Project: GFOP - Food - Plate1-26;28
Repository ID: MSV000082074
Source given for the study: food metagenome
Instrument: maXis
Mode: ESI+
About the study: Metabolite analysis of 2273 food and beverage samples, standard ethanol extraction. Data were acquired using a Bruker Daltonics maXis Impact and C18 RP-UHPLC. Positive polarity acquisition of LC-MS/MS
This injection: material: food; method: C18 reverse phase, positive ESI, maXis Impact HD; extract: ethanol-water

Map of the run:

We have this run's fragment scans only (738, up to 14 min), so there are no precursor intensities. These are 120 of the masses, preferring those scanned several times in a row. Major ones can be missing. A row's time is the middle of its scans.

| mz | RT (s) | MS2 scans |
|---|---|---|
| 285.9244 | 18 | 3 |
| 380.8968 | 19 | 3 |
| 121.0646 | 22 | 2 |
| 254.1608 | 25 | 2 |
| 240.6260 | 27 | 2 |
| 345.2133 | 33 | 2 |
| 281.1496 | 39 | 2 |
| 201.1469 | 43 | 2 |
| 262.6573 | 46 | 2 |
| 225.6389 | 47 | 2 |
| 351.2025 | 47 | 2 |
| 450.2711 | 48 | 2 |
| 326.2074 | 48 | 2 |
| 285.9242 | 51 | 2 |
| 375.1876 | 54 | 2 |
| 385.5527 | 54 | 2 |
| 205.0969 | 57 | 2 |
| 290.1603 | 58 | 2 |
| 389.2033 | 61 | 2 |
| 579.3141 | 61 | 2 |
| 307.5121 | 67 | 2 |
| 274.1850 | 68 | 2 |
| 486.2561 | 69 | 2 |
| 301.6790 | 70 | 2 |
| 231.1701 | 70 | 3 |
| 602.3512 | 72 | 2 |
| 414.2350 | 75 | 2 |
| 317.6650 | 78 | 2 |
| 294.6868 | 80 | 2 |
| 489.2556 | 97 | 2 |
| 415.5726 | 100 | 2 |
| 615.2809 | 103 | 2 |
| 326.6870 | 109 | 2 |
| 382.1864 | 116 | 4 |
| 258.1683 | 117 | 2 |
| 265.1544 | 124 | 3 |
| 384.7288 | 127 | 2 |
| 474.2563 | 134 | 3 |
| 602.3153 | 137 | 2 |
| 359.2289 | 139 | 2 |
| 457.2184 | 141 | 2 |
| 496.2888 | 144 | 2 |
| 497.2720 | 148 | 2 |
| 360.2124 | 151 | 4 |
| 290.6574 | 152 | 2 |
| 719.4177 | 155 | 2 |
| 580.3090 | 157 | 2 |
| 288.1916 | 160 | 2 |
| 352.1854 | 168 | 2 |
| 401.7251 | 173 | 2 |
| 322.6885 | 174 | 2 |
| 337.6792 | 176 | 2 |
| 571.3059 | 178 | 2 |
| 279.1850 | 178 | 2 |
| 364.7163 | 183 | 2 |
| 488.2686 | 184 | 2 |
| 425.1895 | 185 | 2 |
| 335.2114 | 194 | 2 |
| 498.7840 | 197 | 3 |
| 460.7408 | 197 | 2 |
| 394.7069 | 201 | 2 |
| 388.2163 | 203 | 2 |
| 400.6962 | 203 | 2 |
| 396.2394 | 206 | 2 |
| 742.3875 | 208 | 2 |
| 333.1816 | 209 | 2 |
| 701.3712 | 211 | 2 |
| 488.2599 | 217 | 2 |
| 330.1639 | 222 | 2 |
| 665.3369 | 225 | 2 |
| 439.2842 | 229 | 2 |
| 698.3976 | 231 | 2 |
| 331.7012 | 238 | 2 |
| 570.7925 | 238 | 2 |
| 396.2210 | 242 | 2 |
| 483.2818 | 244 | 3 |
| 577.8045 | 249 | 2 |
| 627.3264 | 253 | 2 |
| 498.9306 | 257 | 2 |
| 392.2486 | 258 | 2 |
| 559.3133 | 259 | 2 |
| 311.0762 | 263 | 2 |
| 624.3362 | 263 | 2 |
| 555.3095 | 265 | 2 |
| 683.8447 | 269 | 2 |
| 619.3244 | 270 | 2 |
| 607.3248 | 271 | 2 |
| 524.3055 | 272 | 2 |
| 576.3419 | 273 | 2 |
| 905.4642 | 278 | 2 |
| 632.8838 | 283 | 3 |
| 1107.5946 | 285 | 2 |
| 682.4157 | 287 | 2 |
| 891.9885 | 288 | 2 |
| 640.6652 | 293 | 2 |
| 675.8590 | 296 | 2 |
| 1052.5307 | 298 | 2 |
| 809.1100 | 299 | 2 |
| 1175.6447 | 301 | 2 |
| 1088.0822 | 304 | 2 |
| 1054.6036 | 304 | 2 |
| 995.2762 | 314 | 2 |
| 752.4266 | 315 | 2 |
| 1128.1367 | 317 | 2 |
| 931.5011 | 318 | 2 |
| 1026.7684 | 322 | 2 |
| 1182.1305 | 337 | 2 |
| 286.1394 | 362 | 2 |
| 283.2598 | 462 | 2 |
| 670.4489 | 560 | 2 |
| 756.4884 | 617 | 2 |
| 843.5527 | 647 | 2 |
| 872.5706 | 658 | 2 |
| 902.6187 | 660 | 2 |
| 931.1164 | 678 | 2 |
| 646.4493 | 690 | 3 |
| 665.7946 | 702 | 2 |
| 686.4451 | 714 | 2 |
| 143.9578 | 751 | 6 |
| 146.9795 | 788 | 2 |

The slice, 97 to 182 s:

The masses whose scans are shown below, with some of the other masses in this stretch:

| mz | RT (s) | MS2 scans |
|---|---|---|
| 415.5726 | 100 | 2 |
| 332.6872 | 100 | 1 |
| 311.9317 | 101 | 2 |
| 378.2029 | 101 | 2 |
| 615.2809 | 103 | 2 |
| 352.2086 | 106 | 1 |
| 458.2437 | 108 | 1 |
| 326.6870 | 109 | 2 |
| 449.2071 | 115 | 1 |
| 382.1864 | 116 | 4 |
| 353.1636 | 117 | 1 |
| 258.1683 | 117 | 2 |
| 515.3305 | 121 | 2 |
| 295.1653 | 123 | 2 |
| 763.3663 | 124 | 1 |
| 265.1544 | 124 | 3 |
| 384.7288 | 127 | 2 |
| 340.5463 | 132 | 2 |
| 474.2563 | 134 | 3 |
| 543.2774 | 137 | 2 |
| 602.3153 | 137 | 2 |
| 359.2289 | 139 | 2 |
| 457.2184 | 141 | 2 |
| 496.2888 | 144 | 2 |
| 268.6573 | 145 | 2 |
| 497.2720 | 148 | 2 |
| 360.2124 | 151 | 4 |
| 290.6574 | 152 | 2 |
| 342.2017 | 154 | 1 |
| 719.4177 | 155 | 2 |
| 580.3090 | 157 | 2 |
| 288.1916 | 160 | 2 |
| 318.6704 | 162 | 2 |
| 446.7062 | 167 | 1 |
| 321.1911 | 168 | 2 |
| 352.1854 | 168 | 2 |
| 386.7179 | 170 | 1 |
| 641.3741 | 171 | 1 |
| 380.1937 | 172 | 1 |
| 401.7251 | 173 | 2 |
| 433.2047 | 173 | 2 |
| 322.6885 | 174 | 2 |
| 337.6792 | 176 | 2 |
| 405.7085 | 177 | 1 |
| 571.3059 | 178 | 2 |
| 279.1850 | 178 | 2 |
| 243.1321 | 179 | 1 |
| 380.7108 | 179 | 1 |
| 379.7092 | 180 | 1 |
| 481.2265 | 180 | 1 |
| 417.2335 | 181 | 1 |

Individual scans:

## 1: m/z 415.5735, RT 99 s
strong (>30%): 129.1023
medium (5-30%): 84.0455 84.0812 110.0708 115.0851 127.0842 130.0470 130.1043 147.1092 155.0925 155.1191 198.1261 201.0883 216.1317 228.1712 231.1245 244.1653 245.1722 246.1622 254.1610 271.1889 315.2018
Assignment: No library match. Formula: undetermined. By mass alone: 110.0708 C5H8N3+, 84.0812 C5H10N+.

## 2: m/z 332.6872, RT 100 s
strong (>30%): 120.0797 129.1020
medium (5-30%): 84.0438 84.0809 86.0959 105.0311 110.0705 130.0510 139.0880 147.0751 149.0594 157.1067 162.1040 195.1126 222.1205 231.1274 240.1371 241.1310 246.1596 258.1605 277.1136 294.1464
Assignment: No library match. Formula: undetermined. By mass alone: 110.0705 C5H8N3+, 86.0959 C5H12N+, 84.0809 C5H10N+, 84.0438 C4H6NO+.

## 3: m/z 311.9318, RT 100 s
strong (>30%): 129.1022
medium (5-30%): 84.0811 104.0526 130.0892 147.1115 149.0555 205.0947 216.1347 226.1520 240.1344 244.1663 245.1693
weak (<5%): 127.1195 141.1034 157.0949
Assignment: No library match. Formula: undetermined. By mass alone: 84.0811 C5H10N+.

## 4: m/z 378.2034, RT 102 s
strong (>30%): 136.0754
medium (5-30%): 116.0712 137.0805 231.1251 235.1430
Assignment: Likely Tyr-Val-Pro, CC(C)C(NC(=O)C(N)Cc1ccc(O)cc1)C(=O)N1CCCC1C(=O)O or a close isomer (C19H27N3O5, [M+H]+). Class: Carboxylic acids and derivatives.
Assigned peaks:
  235.1430 = C13H19N2O2+
  231.1251 = C14H17NO2+•
  136.0754 = C8H10NO+
  116.0712 = C5H10NO2+

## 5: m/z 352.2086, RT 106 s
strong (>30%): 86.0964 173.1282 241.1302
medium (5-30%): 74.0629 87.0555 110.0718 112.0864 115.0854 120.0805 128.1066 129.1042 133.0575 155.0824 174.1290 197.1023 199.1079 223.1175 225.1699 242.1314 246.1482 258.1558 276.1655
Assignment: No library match. Formula: undetermined. By mass alone: 115.0854 C5H11N2O+, 112.0864 C5H10N3+, 87.0555 C3H7N2O+, 86.0964 C5H12N+.

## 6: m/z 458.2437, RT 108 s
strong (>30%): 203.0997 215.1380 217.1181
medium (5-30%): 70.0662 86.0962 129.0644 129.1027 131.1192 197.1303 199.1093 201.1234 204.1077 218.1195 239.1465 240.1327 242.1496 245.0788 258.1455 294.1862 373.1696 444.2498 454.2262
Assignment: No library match. Formula: undetermined. By mass alone: 86.0962 C5H12N+.

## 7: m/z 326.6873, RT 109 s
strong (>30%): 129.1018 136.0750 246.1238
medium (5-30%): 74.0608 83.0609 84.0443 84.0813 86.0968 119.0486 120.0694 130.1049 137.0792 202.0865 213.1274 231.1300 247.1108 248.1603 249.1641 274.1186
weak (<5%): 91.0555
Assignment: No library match. Formula: undetermined. By mass alone: 86.0968 C5H12N+, 84.0813 C5H10N+, 84.0443 C4H6NO+, 83.0609 C4H7N2+, 74.0608 C3H8NO+.

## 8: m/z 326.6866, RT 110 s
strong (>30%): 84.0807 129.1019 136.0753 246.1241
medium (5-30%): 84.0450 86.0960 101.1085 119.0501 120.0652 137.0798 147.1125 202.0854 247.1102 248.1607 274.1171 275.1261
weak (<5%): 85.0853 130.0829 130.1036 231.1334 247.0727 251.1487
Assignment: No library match. Formula: undetermined. By mass alone: 86.0960 C5H12N+, 84.0807 C5H10N+, 84.0450 C4H6NO+.

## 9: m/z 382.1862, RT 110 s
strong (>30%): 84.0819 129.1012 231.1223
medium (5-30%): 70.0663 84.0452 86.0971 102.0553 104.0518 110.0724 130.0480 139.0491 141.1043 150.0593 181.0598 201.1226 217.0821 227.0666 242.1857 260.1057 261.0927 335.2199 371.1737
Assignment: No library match. Formula: undetermined. By mass alone: 102.0553 C4H8NO2+, 86.0971 C5H12N+, 84.0452 C4H6NO+.

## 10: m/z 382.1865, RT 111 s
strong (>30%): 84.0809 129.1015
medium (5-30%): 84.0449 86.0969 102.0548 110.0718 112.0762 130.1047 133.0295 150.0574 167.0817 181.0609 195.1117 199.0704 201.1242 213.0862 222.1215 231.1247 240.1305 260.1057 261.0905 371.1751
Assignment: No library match. Formula: undetermined. By mass alone: 112.0762 C6H10NO+, 102.0548 C4H8NO2+, 86.0969 C5H12N+, 84.0809 C5H10N+, 84.0449 C4H6NO+.

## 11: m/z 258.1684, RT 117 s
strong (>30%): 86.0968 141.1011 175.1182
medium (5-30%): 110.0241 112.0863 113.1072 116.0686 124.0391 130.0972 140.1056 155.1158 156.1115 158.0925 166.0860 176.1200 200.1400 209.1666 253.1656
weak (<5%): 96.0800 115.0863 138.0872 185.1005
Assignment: Ion formula probably C13H24NO4+. This spectrum alone may not be enough to confirm it. Some main peaks are unassigned, so the spectrum may be mixed.

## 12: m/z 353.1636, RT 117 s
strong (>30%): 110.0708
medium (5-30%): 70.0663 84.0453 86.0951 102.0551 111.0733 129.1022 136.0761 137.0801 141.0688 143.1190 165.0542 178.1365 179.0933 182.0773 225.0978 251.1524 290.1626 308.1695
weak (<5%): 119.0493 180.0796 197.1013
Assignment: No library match. Formula: undetermined. By mass alone: 136.0761 C8H10NO+, 110.0708 C5H8N3+, 102.0551 C4H8NO2+, 84.0453 C4H6NO+.

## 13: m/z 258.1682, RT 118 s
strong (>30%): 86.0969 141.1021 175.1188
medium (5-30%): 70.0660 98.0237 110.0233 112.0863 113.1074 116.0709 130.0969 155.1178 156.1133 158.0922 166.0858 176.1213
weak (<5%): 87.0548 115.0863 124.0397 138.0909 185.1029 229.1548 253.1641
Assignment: Ion formula probably C13H24NO4+. This spectrum alone may not be enough to confirm it.

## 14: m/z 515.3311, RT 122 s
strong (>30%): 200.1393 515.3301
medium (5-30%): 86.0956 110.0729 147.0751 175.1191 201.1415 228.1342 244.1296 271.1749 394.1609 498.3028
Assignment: Likely formula C22H42N8O6 ([M+H]+, ion C22H43N8O6+). Class: Polypeptides.
Assigned peaks:
  515.3301 = precursor
  498.3028 = C22H40N7O6+
  228.1342 = C10H18N3O3+
  200.1393 = C9H18N3O2+
  175.1191 = C6H15N4O2+
  86.0956 = C5H12N+

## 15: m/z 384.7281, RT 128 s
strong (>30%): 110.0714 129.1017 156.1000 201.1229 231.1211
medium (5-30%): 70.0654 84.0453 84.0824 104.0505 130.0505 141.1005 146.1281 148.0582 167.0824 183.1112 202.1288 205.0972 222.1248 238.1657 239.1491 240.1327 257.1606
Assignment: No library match. Formula: undetermined. By mass alone: 146.1281 C6H16N3O+, 130.0505 C5H8NO3+, 84.0453 C4H6NO+, 70.0654 C4H8N+.

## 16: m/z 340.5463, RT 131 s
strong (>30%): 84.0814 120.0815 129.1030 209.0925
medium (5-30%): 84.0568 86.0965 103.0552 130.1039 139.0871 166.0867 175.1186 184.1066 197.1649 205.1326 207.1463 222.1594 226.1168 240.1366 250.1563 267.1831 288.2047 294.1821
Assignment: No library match. Formula: undetermined. By mass alone: 139.0871 C7H11N2O+, 103.0552 C8H7+, 86.0965 C5H12N+, 84.0814 C5H10N+.

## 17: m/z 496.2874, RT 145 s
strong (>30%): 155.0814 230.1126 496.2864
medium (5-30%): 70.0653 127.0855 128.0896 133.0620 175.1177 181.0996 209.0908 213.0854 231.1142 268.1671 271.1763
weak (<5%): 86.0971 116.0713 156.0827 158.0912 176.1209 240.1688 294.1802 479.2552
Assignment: Likely formula C22H37N7O6 ([M+H]+, ion C22H38N7O6+). Class: Polypeptides.
Assigned peaks:
  496.2864 = precursor
  294.1802 = C15H24N3O3+
  271.1763 = C12H23N4O3+
  230.1126 = C9H16N3O4+
  209.0908 = C10H13N2O3+
  155.0814 = C7H11N2O2+
  127.0855 = C6H11N2O+
  86.0971 = C5H12N+
  70.0653 = C4H8N+

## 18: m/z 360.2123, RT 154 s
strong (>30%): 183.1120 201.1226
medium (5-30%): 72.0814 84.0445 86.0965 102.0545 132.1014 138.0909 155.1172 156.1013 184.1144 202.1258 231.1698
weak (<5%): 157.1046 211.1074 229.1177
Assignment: Tentatively Glu-Val-Leu, CC(C)CC(NC(=O)C(NC(=O)C(N)CCC(=O)O)C(C)C)C(=O)O or a related isomer (C16H29N3O6, [M+H]+).
Chance of each structure for C16H29N3O6 [M+H]+:
  Glu-Val-Leu, CC(C)CC(NC(=O)C(NC(=O)C(N)CCC(=O)O)C(C)C)C(=O)O 0.32
  Glu-Val-Ile, CCC(C)C(NC(=O)C(NC(=O)C(N)CCC(=O)O)C(C)C)C(=O)O 0.11
  other 0.57
Assigned peaks:
  231.1698 = C11H23N2O3+
  211.1074 = C10H15N2O3+
  201.1226 = C9H17N2O3+
  183.1120 = C9H15N2O2+
  156.1013 = C8H14NO2+
  155.1172 = C8H15N2O+
  138.0909 = C8H12NO+
  132.1014 = C6H14NO2+
  102.0545 = C4H8NO2+
  86.0965 = C5H12N+
  84.0445 = C4H6NO+
  72.0814 = C4H10N+

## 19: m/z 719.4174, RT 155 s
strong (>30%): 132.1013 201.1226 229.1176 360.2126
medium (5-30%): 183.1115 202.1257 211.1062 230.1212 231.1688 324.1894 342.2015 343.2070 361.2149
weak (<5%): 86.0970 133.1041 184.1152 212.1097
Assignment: Appears at about the same time as scan 18, and together they fit one molecule, C16H29N3O6, as [M+H]+ there and [2M+H]+ here. So this ion is probably C32H59N6O12+.
Assigned peaks:
  360.2126 = C16H30N3O6+
  342.2015 = C16H28N3O5+
  229.1176 = C10H17N2O4+
  201.1226 = C9H17N2O3+
  132.1013 = C6H14NO2+
  86.0970 = C5H12N+

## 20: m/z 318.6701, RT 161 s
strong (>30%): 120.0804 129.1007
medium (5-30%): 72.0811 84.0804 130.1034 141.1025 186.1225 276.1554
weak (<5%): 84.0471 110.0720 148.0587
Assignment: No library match. Formula: undetermined. By mass alone: 84.0804 C5H10N+, 72.0811 C4H10N+.

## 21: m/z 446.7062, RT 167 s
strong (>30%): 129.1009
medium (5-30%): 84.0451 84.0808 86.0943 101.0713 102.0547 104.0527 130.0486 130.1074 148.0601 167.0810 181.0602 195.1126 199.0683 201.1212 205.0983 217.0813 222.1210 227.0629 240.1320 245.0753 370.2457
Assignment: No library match. Formula: undetermined. By mass alone: 102.0547 C4H8NO2+, 101.0713 C4H9N2O+, 84.0808 C5H10N+, 84.0451 C4H6NO+.

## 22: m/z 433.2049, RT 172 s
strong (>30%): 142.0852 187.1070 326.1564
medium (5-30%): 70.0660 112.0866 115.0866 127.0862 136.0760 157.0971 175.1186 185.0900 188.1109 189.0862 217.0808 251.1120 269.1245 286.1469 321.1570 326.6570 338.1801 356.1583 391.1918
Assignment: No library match. Formula: undetermined. Precursor loses C2H2O to 391.1918. By mass alone: 136.0760 C8H10NO+, 115.0866 C5H11N2O+, 70.0660 C4H8N+.

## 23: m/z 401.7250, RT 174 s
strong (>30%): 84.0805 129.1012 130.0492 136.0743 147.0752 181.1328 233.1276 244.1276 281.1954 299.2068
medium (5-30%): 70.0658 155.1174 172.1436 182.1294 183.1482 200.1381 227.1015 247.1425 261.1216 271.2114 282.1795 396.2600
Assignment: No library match. Formula: undetermined. By mass alone: 172.1436 C8H18N3O+, 147.0752 C5H11N2O3+, 130.0492 C5H8NO3+, 84.0805 C5H10N+, 70.0658 C4H8N+.

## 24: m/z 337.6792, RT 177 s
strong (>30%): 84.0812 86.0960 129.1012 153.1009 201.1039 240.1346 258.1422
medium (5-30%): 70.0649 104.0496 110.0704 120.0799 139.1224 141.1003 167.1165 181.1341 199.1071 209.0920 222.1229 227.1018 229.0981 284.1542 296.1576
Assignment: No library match. Formula: undetermined. By mass alone: 110.0704 C5H8N3+, 104.0496 C7H6N+, 86.0960 C5H12N+, 84.0812 C5H10N+, 70.0649 C4H8N+.

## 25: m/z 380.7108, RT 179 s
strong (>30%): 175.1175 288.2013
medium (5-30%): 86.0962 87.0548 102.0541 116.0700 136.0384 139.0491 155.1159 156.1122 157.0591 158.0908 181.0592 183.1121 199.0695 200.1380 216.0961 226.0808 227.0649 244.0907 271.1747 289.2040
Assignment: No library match. Formula: undetermined. By mass alone: 156.1122 C7H14N3O+, 116.0700 C5H10NO2+, 102.0541 C4H8NO2+, 87.0548 C3H7N2O+, 86.0962 C5H12N+.

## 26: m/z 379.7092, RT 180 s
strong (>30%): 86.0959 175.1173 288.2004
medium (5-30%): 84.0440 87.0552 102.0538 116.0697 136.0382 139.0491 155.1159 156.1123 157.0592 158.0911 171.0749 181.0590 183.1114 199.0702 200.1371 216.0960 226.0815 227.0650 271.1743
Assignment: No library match. Formula: undetermined. By mass alone: 156.1123 C7H14N3O+, 116.0697 C5H10NO2+, 102.0538 C4H8NO2+, 87.0552 C3H7N2O+, 86.0959 C5H12N+, 84.0440 C4H6NO+.

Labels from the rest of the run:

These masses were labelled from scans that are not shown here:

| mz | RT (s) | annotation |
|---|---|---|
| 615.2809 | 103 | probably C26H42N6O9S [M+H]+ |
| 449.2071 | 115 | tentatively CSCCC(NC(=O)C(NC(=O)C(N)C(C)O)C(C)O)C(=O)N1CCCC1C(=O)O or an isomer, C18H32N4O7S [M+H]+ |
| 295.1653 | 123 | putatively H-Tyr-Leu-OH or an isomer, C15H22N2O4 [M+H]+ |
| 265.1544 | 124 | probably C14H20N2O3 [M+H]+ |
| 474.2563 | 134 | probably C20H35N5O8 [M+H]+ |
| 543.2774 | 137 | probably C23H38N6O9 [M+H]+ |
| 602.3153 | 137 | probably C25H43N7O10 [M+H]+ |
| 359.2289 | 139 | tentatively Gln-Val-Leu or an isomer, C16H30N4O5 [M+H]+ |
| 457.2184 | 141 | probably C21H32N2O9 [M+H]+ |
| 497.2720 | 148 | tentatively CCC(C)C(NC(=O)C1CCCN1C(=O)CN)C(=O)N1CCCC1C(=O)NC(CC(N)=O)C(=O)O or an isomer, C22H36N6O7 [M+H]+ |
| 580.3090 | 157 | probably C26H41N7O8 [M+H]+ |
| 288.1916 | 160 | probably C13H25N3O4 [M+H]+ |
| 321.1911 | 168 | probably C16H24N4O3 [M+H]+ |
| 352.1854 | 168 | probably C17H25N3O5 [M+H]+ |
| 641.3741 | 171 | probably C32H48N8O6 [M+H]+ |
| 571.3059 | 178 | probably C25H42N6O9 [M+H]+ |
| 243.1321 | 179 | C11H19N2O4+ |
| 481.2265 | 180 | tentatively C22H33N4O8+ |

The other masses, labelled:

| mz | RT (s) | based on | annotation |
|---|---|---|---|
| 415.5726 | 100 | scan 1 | unlabelled |
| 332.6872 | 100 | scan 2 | unlabelled |
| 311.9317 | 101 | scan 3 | unlabelled |
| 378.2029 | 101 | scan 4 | likely Tyr-Val-Pro or an isomer, C19H27N3O5 [M+H]+ |
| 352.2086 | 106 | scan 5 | unlabelled |
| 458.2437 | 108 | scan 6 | unlabelled |
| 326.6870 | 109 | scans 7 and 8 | unlabelled |
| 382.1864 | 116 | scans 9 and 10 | unlabelled |
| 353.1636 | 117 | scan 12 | unlabelled |
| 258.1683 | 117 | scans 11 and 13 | tentatively C13H24NO4+ (the spectrum may be mixed) |
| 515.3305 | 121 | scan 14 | probably C22H42N8O6 [M+H]+ |
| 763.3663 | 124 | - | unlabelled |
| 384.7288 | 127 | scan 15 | unlabelled |
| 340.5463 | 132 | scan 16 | unlabelled |
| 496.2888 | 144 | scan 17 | probably C22H37N7O6 [M+H]+ |
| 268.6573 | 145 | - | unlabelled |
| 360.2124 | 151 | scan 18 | tentatively Glu-Val-Leu or an isomer, C16H29N3O6 [M+H]+ |
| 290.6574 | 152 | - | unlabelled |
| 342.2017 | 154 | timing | probably [M+H-H2O]+ of the molecule that gives 360.2124 (tentatively Glu-Val-Leu or an isomer) |
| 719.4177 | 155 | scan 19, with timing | probably [2M+H]+ of the molecule that gives 360.2124 (tentatively Glu-Val-Leu or an isomer) |
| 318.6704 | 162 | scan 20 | unlabelled |
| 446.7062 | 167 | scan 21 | unlabelled |
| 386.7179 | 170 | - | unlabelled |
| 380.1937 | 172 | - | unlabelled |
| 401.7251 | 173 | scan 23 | unlabelled |
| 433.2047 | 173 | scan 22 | unlabelled |
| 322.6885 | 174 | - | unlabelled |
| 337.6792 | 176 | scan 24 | unlabelled |
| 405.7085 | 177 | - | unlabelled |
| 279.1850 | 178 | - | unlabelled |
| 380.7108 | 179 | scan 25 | unlabelled |
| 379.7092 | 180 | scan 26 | unlabelled |
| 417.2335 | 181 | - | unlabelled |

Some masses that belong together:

- At 151 s, 3 masses probably come from one molecule, tentatively Glu-Val-Leu or an isomer (C16H29N3O6): 360.2124 [M+H]+, 342.2017 [M+H-H2O]+ and 719.4177 [2M+H]+.